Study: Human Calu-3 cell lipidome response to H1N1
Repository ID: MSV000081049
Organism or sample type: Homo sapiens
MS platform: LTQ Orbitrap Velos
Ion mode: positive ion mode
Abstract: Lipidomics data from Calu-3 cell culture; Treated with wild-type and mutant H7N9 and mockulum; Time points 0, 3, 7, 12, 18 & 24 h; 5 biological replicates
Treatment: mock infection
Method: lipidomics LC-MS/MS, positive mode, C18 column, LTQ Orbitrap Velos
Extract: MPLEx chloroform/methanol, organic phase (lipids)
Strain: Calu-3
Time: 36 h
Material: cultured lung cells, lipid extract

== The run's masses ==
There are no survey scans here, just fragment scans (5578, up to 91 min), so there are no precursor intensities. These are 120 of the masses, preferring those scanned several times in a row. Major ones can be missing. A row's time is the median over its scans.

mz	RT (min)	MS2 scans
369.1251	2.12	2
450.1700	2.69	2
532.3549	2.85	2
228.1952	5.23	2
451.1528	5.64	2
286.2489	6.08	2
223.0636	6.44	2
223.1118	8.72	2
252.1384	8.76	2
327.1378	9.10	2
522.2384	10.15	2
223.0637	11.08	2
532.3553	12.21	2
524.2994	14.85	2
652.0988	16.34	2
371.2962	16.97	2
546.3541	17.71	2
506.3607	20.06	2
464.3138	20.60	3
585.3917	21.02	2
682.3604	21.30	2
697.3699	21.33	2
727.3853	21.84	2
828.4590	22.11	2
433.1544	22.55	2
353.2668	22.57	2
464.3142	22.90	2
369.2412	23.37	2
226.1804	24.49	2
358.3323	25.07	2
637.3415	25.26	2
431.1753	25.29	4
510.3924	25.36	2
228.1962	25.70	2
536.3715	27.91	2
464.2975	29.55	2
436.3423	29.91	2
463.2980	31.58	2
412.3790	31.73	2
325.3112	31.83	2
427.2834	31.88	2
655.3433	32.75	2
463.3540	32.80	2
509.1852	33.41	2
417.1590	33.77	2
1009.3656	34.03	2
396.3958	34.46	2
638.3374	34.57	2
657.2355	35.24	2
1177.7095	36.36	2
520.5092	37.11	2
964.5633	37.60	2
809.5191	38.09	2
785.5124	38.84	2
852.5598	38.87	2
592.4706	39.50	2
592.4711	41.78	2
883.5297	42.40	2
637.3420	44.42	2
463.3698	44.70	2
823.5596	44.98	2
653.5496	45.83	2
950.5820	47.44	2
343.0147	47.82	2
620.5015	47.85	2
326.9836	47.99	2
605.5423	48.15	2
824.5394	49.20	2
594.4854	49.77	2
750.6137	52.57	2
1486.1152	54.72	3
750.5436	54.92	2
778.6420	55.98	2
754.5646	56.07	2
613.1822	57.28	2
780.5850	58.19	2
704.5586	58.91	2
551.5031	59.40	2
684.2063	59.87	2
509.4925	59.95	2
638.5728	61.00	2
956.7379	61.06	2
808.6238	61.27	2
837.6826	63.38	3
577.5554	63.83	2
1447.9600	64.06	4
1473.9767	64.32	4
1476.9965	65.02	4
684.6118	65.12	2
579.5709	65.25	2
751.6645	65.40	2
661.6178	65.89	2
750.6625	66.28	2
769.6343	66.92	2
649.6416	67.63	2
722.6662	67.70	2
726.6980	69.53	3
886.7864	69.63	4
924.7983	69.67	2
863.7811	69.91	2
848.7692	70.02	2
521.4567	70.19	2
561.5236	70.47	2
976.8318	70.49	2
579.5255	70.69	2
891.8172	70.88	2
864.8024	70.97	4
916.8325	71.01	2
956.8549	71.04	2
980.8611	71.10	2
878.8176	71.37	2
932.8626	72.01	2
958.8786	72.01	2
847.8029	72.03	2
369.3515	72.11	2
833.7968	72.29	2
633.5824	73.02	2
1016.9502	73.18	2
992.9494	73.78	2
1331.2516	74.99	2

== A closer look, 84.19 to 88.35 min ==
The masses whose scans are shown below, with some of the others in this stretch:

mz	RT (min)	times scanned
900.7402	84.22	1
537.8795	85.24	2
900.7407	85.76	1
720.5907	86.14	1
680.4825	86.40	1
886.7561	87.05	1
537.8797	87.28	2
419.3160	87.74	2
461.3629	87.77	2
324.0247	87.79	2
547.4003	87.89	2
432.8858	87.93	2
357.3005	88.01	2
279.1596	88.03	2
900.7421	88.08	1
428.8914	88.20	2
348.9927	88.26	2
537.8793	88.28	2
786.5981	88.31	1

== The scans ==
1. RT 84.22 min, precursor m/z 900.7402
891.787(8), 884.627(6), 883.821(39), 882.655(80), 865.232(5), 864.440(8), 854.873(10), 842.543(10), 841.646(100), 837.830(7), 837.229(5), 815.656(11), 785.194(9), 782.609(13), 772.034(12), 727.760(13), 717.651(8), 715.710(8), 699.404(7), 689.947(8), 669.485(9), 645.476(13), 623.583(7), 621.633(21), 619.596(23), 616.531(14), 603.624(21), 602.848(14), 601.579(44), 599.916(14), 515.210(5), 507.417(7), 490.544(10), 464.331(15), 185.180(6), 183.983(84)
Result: Ion formula probably C52H103NO8P+. A better scan would help confirm this.

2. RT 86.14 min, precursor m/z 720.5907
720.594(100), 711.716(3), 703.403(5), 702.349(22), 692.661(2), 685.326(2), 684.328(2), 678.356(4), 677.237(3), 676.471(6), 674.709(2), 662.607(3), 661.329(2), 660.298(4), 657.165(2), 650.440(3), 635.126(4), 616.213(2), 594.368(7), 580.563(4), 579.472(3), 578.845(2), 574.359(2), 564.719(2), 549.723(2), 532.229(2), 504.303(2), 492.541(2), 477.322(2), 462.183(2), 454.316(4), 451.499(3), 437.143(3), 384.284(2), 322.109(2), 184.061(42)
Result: Ion formula probably C40H83NO7P+.

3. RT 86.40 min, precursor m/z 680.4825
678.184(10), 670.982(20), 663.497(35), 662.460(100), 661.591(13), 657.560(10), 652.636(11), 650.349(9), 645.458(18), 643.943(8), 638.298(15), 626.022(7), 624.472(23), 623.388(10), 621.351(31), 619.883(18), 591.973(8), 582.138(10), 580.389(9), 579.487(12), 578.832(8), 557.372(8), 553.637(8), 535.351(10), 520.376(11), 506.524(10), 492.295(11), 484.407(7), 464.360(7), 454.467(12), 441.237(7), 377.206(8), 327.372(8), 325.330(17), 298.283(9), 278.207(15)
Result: Ion formula probably C42H67NO4P+. This ion alone may not settle the call.

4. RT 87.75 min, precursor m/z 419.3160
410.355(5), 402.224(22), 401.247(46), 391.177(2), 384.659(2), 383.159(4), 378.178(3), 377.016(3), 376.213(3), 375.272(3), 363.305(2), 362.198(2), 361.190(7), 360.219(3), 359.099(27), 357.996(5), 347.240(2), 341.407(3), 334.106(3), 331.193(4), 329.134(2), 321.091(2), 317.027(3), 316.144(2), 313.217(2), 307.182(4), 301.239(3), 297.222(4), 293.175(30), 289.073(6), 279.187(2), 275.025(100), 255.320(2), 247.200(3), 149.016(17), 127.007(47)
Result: Ion formula probably C26H43O4+. A better scan would help confirm this. Some main peaks are unassigned, so the spectrum may be mixed.

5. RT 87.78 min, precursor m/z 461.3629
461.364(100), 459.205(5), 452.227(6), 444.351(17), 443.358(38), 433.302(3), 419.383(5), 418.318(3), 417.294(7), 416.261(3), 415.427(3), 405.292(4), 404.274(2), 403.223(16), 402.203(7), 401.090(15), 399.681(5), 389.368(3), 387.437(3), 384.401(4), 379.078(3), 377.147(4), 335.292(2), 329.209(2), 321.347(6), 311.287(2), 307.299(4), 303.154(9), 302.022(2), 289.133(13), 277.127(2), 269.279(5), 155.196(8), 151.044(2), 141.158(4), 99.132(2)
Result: Ion formula probably C29H49O4+.

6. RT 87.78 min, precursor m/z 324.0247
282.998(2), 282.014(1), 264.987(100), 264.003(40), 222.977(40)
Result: Likely inorganic or metal-containing ion. A better scan would help confirm this.

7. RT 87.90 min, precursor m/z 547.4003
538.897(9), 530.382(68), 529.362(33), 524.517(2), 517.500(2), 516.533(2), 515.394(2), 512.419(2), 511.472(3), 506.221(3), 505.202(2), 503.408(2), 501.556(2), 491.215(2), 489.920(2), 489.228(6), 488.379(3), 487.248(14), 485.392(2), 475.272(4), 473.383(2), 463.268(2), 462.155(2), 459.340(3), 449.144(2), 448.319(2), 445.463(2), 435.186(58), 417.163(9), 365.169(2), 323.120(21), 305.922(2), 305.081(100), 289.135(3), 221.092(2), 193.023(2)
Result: The ion is C33H55O6+. A better scan would help confirm this. Some main peaks are unassigned, so the spectrum may be mixed.

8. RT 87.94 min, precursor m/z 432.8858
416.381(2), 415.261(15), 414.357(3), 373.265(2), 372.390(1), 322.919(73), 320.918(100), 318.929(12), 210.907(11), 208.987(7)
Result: Likely inorganic or metal-containing ion. A better scan would help confirm this.

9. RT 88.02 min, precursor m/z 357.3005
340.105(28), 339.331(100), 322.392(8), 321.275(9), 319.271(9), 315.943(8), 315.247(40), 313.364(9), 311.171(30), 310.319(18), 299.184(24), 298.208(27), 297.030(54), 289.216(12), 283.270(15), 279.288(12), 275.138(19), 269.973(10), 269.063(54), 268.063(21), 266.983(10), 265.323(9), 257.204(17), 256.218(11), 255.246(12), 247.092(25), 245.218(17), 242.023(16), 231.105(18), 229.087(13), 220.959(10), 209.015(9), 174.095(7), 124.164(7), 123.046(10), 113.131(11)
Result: Ion formula probably C21H41O4+. A better scan would help confirm this.

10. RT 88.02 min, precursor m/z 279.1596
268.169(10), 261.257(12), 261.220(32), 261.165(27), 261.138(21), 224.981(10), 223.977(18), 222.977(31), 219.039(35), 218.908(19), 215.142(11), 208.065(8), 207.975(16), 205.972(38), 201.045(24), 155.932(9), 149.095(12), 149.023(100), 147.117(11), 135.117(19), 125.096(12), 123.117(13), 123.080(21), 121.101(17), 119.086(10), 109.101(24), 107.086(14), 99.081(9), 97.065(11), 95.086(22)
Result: The ion is C16H23O4+.

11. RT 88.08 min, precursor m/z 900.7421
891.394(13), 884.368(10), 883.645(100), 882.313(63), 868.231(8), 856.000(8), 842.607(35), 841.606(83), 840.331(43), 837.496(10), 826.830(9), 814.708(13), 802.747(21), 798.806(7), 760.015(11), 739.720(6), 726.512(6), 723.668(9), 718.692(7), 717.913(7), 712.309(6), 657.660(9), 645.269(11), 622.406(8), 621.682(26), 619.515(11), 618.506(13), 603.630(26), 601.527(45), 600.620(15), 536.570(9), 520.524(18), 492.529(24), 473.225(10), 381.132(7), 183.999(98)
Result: Ion formula probably C52H103NO8P+. A better scan would help confirm this.

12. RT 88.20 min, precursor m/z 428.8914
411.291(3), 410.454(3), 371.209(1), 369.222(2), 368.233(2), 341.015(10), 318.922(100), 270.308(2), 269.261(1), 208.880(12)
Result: [M+H]+ of C9H15Cl6O4P, probably Tris(1,3-dichloro-2-propyl) phosphate, O=P(OC(CCl)CCl)(OC(CCl)CCl)OC(CCl)CCl. Class: Organic phosphoric acids and derivatives. A better scan would help confirm this.
Candidates for C9H15Cl6O4P [M+H]+, with the chance of each:
Tris(1,3-dichloro-2-propyl) phosphate, O=P(OC(CCl)CCl)(OC(CCl)CCl)OC(CCl)CCl 75%
other 25%

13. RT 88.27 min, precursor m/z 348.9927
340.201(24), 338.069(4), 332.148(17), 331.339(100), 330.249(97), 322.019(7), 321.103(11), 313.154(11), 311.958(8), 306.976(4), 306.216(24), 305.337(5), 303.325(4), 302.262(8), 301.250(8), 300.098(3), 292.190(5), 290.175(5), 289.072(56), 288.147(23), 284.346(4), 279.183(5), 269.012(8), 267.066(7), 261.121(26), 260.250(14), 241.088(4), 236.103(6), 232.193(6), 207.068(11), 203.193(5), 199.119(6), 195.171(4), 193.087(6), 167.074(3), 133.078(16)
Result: Likely inorganic or metal-containing ion. A better scan would help confirm this.

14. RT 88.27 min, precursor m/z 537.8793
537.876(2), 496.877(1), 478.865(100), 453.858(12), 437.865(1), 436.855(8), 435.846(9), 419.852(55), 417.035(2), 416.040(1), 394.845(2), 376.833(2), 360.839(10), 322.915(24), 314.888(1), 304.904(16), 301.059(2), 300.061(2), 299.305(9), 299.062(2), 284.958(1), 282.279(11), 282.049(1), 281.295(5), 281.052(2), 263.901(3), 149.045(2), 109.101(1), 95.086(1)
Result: Likely inorganic or metal-containing ion.

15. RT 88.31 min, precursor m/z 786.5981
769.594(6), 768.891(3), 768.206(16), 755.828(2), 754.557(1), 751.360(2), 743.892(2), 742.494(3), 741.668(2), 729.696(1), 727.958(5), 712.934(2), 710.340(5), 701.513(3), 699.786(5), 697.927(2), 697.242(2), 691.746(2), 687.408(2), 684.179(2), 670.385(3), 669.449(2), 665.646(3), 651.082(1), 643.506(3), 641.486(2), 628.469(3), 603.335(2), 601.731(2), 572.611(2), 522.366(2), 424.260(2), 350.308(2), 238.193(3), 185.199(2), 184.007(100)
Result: Ion formula probably C44H85NO8P+. A better scan would help confirm this.

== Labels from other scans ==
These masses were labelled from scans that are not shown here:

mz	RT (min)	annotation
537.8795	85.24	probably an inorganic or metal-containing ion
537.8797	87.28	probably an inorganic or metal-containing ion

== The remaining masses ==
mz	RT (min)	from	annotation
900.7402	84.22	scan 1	tentatively C52H103NO8P+
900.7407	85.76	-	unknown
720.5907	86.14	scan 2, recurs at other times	tentatively C40H83NO7P+ (perhaps background, or a peak's tail)
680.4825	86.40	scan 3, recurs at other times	tentatively C42H67NO4P+ (perhaps background, or a peak's tail)
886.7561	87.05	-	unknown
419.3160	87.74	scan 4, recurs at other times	tentatively C26H43O4+ (the spectrum may be mixed) (perhaps background, or a peak's tail)
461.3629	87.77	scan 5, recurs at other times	tentatively C29H49O4+ (perhaps background, or a peak's tail)
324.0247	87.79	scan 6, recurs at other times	probably an inorganic or metal-containing ion (perhaps background, or a peak's tail)
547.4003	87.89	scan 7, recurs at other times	probably C33H55O6+ (the spectrum may be mixed) (perhaps background, or a peak's tail)
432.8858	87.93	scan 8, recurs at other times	probably an inorganic or metal-containing ion (perhaps background, or a peak's tail)
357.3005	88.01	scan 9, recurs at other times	tentatively C21H41O4+ (perhaps background, or a peak's tail)
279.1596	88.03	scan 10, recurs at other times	probably C16H23O4+ (perhaps background, or a peak's tail)
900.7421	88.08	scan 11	tentatively C52H103NO8P+
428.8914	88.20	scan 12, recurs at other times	likely Tris(1,3-dichloro-2-propyl) phosphate, C9H15Cl6O4P [M+H]+, usually a lab contaminant (perhaps background, or a peak's tail)
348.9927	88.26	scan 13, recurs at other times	probably an inorganic or metal-containing ion (perhaps background, or a peak's tail)
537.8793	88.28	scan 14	probably an inorganic or metal-containing ion
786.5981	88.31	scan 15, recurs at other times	tentatively C44H85NO8P+ (perhaps background, or a peak's tail)